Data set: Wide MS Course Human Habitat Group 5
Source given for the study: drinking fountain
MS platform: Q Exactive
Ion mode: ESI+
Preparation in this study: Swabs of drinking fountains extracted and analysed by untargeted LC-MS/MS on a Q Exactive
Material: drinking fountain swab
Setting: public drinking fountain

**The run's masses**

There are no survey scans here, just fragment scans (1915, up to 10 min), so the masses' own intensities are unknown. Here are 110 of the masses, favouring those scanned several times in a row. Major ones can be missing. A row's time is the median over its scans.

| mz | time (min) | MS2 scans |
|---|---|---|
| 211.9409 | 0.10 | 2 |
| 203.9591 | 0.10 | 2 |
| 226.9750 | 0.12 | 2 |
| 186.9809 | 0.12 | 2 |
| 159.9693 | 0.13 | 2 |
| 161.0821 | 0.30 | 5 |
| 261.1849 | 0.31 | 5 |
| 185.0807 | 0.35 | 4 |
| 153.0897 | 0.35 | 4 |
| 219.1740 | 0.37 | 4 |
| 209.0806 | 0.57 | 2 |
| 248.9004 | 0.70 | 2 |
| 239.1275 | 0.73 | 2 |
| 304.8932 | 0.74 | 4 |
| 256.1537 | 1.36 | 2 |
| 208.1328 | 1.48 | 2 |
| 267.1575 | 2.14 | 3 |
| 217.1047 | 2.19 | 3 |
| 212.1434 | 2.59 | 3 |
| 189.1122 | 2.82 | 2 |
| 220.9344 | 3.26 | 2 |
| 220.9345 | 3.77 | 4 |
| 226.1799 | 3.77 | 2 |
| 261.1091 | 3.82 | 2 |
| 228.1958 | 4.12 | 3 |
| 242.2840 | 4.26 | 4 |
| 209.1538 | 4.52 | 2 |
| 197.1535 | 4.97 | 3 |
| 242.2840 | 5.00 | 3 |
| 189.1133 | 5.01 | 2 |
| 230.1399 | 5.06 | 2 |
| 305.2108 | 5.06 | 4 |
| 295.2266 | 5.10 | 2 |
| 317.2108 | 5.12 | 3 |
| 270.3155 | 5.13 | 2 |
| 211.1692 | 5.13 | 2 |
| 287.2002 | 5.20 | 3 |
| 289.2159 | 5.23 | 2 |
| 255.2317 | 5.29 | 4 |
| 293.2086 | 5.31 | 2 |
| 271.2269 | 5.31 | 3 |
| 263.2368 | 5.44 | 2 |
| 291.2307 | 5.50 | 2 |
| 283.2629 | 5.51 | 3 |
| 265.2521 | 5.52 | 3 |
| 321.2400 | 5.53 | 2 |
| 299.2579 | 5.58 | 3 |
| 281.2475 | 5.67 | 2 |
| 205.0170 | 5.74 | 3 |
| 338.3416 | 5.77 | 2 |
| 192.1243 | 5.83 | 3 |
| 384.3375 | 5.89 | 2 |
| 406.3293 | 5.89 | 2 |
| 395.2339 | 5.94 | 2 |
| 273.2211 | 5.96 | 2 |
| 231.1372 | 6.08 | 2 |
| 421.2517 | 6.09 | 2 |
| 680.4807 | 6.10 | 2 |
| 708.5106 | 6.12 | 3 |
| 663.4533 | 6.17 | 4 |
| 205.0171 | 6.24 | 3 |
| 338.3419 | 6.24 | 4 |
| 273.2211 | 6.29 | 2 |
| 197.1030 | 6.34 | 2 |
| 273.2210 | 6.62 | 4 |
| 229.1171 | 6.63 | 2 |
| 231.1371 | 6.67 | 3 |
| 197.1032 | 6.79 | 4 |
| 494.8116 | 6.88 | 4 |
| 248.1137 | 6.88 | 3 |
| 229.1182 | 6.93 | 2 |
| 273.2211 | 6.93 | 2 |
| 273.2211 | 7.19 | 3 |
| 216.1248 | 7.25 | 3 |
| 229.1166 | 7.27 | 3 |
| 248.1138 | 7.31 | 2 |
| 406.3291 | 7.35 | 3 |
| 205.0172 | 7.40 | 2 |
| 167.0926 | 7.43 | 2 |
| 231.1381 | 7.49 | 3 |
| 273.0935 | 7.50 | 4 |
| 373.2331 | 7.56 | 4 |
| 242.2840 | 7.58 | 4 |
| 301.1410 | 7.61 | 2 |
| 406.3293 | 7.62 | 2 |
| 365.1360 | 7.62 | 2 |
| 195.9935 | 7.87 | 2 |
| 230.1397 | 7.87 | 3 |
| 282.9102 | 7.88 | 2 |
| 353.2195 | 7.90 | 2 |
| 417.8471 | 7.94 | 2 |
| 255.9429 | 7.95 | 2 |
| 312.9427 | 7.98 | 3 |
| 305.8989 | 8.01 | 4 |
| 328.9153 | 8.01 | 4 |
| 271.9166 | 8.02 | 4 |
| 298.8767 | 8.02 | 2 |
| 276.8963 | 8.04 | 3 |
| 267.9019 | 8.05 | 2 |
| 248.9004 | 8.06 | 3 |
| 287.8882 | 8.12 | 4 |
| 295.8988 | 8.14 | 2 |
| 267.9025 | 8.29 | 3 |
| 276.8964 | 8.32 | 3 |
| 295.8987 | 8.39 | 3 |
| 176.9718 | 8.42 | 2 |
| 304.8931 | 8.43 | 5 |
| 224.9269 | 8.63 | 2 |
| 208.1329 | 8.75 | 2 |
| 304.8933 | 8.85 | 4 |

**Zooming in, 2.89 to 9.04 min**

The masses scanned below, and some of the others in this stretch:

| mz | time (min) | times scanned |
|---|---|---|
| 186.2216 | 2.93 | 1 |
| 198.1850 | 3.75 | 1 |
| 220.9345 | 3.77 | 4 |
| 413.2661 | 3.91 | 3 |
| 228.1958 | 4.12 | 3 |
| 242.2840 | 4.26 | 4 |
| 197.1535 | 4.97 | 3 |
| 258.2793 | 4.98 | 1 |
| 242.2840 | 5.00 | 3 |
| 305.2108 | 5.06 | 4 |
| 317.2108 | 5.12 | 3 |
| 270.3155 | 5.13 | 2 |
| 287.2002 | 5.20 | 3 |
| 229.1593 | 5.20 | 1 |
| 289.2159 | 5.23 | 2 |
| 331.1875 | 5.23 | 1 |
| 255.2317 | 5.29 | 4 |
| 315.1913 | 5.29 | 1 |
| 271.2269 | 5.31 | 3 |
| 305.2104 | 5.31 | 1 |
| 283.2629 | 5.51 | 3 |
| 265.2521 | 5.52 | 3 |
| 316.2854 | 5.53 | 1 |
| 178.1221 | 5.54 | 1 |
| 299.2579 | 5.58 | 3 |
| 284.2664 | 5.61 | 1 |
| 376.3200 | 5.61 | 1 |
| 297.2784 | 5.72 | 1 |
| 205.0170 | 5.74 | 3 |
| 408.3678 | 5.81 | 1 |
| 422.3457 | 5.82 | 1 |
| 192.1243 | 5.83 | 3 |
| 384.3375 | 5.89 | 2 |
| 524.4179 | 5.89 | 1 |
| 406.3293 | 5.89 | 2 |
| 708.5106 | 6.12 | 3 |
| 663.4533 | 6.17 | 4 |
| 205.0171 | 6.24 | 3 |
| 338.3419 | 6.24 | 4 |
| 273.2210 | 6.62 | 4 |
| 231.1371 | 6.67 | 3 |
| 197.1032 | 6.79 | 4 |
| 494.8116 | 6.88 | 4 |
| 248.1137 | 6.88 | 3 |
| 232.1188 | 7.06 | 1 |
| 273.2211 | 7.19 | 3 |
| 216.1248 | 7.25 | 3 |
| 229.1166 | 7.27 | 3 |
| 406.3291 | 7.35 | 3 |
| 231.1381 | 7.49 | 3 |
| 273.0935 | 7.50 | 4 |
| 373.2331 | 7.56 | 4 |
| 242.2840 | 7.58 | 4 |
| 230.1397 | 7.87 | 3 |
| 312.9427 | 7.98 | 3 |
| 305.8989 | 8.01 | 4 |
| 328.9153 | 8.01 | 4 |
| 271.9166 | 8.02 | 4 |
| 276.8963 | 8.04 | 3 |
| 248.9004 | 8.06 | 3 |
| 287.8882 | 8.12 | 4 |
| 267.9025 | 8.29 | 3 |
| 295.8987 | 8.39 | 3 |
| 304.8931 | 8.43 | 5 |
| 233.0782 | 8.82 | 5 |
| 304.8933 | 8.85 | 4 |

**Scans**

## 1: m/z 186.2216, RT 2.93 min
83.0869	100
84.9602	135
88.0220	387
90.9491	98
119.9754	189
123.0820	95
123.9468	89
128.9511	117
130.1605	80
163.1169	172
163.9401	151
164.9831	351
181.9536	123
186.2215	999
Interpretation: Tentative composition C12H28N+. The call may need more than this one scan. Much of the strong signal is not assigned to this ion.

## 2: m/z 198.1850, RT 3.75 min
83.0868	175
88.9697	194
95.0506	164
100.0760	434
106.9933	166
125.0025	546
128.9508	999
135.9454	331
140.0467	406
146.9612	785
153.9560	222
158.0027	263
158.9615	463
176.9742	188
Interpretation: Tentative composition C12H24NO+. The call may need more than this one scan. Much of the strong signal is not assigned to this ion.

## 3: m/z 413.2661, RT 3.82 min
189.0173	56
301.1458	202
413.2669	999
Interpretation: The ion is C24H38NaO4+. A better scan would help confirm this.

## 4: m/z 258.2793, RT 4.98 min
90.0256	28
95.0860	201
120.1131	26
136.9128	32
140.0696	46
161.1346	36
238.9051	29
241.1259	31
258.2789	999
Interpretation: Tentative composition C16H36NO+. A better scan would help confirm this.

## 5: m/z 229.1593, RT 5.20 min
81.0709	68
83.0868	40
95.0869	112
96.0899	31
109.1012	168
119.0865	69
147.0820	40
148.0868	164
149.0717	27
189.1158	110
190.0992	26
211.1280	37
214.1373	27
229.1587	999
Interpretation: The ion is C16H21O+. May be an in-source fragment.

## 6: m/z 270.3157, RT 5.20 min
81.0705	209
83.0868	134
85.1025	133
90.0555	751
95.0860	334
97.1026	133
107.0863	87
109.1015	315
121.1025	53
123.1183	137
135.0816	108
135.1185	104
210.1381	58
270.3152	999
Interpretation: Tentative composition C18H40N+. A better scan would help confirm this.

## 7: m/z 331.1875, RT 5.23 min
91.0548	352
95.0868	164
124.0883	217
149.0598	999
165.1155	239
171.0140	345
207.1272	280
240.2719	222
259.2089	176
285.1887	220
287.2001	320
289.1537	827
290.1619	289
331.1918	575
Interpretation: Tentative composition C20H27O4+.

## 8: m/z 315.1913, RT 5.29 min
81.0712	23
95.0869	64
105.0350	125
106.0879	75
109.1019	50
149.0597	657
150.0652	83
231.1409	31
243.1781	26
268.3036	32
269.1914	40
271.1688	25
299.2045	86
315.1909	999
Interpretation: Tentative composition C15H27N2O5+. The call may need more than this one scan.
Annotated peaks: 109.1019 C8H13+ | 149.0597 C9H9O2+ | 315.1909 C15H27N2O5+ precursor

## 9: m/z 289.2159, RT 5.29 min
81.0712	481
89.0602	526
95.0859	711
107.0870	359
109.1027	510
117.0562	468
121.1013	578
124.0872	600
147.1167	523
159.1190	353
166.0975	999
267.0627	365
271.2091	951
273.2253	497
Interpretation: Low-mass fragments fit 147.1167 C11H15+, 121.1013 C9H13+, 95.0859 C7H11+, 89.0602 C4H9O2+. No confident formula. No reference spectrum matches.

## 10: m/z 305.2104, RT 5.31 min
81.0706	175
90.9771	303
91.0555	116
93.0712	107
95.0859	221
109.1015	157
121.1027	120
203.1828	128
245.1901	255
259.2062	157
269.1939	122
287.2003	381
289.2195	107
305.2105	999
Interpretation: The ion is C19H29O3+.

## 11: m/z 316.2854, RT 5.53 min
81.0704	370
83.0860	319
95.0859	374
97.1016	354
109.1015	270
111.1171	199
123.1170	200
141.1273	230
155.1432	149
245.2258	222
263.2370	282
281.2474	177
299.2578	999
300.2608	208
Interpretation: C18H38NO3+; most likely C18H34O3 as [M+NH4]+. No structure assigned. Class: Fatty Acyls.
Possible structures for C18H34O3 [M+NH4]+ (probability): FA 18:1+1O, CCCCCCCCC1OC1CCCCCCCC(=O)O 0.29 | 10-Oxooctadecanoic acid, CCCCCCCCC(=O)CCCCCCCCC(=O)O 0.25 | 9-Oxooctadecanoic acid, CCCCCCCCCC(=O)CCCCCCCC(=O)O 0.04 | something else 0.42
Annotated peaks: 81.0704 C6H9+ | 83.0860 C6H11+ | 95.0859 C7H11+ | 97.1016 C7H13+ | 109.1015 C8H13+ | 111.1171 C8H15+ | 123.1170 C9H15+ | 141.1273 C9H17O+ | 155.1432 C10H19O+ | 263.2370 C18H31O+ loss of 2 H2O + NH3 | 281.2474 C18H33O2+ loss of H2O + NH3

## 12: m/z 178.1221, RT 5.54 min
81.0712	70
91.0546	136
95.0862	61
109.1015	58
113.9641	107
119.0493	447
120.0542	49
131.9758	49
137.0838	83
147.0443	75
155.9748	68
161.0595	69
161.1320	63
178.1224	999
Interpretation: C11H16NO+; most likely C11H15NO as [M+H]+. No structure assigned. A better scan would help confirm this.
Annotated peaks: 91.0546 C7H7+ loss of C4H9NO | 95.0862 C7H11+ loss of C4H5NO | 109.1015 C8H13+ loss of C3H3NO | 119.0493 C8H7O+ loss of C3H9N | 137.0838 C8H11NO+• | 178.1224 C11H16NO+ precursor

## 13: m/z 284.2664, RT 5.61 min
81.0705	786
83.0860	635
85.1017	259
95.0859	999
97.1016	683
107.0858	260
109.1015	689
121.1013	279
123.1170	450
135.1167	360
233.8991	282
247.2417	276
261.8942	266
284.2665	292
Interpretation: Low-mass fragments fit 83.0860 C6H11+, 81.0705 C6H9+. No confident formula. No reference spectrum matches.

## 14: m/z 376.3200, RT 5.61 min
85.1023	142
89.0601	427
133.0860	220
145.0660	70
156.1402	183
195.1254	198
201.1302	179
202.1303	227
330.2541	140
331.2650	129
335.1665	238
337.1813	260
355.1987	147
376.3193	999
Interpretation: Low-mass fragments fit 133.0860 C6H13O3+, 89.0601 C4H9O2+. No confident formula. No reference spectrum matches.

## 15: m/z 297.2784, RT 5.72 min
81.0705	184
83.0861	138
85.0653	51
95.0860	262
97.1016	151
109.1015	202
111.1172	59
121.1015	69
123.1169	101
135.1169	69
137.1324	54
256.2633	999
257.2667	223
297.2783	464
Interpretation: C19H37O2+; most likely C19H36O2 as [M+H]+. No structure assigned.

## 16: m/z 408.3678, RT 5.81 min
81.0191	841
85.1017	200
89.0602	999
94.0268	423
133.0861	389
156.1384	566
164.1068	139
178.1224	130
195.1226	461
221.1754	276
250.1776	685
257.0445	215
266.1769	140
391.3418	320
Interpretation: Tentative composition C22H50NO5+.
Annotated peaks: 85.1017 C6H13+ | 156.1384 C9H18NO+ | 195.1226 C8H19O5+ | 221.1754 C11H25O4+ | 391.3418 C22H47O5+ loss of NH3

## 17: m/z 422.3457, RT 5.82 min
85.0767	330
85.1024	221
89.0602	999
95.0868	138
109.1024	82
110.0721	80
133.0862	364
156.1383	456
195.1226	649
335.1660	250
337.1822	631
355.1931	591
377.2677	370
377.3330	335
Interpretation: Low-mass fragments fit 156.1383 C9H18NO+, 133.0862 C6H13O3+, 89.0602 C4H9O2+, 85.0767 C4H9N2+. No confident formula. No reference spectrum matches.

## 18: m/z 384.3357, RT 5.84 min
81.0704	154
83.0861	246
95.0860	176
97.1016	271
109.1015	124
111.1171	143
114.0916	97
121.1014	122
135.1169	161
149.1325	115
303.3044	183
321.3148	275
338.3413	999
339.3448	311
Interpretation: Low-mass fragments fit 149.1325 C11H17+, 135.1169 C10H15+, 121.1014 C9H13+, 114.0916 C6H12NO+, 111.1171 C8H15+, 109.1015 C8H13+, 97.1016 C7H13+, 95.0860 C7H11+, 83.0861 C6H11+, 81.0704 C6H9+. No confident formula. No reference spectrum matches.

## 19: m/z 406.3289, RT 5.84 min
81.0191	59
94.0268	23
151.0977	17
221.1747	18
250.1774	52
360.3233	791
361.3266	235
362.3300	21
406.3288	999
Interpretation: The ion is C23H45NNaO3+. Another ion of the same compound would help confirm this.

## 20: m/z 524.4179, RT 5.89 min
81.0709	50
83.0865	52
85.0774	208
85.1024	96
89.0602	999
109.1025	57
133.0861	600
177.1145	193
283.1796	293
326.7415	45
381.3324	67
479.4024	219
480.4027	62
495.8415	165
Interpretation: Tentative composition C27H58NO8+.
Annotated peaks: 81.0709 C6H9+ | 83.0865 C6H11+ | 85.1024 C6H13+ | 109.1025 C8H13+ | 283.1796 C15H25NO4+•

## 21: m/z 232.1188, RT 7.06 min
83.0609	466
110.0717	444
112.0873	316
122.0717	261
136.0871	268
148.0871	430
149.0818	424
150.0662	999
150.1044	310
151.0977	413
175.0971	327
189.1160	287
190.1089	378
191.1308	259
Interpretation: Tentative composition C11H14N5O+. The call may need more than this one scan.
Annotated peaks: 83.0609 C4H7N2+ | 110.0717 C5H8N3+ | 112.0873 C5H10N3+ | 122.0717 C6H8N3+ | 136.0871 C7H10N3+ loss of C4H4N2O | 148.0871 C8H10N3+ loss of C3H4N2O | 149.0818 C7H9N4+ loss of C4H5NO | 150.0662 C7H8N3O+ loss of C4H6N2 | 151.0977 C7H11N4+ loss of C4H3NO | 190.1089 C9H12N5+ loss of C2H2O

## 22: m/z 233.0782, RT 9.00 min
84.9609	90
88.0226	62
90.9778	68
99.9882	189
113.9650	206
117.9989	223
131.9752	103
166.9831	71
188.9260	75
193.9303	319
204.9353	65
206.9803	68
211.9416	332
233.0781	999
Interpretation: Reads as inorganic or metal-containing ion.

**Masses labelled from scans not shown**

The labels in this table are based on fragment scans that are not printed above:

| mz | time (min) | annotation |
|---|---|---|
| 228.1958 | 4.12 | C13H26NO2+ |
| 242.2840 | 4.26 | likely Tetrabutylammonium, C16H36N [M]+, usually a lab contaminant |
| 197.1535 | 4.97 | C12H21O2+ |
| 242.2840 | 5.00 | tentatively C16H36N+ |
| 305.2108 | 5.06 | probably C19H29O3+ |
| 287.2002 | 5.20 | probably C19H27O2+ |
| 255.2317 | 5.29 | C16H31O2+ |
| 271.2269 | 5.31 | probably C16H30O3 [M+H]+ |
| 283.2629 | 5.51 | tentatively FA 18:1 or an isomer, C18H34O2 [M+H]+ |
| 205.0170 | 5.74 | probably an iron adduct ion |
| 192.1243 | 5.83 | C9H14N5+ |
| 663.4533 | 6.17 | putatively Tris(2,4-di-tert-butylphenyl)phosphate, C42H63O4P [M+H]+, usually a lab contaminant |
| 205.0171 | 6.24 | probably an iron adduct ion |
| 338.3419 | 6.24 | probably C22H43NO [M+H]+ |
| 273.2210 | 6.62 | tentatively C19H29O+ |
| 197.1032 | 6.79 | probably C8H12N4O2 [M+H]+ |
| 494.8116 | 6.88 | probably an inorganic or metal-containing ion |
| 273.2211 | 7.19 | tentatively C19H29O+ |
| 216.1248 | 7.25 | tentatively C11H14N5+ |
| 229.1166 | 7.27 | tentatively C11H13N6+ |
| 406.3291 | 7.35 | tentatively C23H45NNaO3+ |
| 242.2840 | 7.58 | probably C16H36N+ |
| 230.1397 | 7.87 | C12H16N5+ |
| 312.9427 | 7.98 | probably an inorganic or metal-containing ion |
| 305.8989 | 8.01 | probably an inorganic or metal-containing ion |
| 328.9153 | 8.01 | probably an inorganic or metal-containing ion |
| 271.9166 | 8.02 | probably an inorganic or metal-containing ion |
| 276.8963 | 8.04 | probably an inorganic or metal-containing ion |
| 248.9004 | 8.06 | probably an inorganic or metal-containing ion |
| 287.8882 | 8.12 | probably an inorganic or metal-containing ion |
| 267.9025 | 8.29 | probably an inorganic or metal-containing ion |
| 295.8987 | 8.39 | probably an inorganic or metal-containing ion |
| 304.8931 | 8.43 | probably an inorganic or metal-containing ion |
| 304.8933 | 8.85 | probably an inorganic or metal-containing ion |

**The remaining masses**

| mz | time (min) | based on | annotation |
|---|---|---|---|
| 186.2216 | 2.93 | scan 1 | tentatively C12H28N+ (the spectrum may be mixed) |
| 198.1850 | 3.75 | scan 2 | tentatively C12H24NO+ (the spectrum may be mixed) |
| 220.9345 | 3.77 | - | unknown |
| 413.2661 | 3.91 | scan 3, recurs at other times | probably C24H38NaO4+ (perhaps background, or a peak's tail) |
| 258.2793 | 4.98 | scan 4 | tentatively C16H36NO+ |
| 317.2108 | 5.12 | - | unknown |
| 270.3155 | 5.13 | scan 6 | tentatively C18H40N+ |
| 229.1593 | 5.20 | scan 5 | probably C16H21O+ |
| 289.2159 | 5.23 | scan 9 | unknown |
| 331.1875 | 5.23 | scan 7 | tentatively C20H27O4+ |
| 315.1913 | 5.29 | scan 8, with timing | tentatively C15H27N2O5+, though it may just be [M+2Na-H]+ of the molecule that gives 271.2269 (C16H30O3) |
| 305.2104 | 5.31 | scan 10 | probably C19H29O3+ |
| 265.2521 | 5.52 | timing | probably [M+H-H2O]+ of the molecule that gives 283.2629 (tentatively FA 18:1 or an isomer) |
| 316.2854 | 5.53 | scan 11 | probably C18H34O3 [M+NH4]+ |
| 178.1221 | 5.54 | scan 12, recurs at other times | probably C11H15NO [M+H]+ (perhaps background, or a peak's tail) |
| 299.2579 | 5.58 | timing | probably [M+H]+ of the molecule that gives 316.2854 (C18H34O3) |
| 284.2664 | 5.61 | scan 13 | unknown |
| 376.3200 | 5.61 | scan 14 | unknown |
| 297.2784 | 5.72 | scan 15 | probably C19H36O2 [M+H]+ |
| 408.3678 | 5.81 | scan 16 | tentatively C22H50NO5+ |
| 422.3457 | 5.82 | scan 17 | unknown |
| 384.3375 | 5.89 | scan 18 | unknown |
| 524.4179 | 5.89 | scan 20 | tentatively C27H58NO8+ |
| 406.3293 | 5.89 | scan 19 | probably C23H45NNaO3+ |
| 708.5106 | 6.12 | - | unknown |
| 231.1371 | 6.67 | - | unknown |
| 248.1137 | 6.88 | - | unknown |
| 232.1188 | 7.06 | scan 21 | tentatively C11H14N5O+ |
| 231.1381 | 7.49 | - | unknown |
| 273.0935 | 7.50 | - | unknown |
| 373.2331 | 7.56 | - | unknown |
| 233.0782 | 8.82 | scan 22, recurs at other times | probably an inorganic or metal-containing ion (perhaps background, or a peak's tail) |

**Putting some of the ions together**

- At 5.51 min, 2 masses probably come from one molecule, tentatively FA 18:1 or an isomer (C18H34O2): 283.2629 [M+H]+ and 265.2521 [M+H-H2O]+.
- At 5.53 min, 2 masses probably come from one molecule, C18H34O3: 316.2854 [M+NH4]+ and 299.2579 [M+H]+.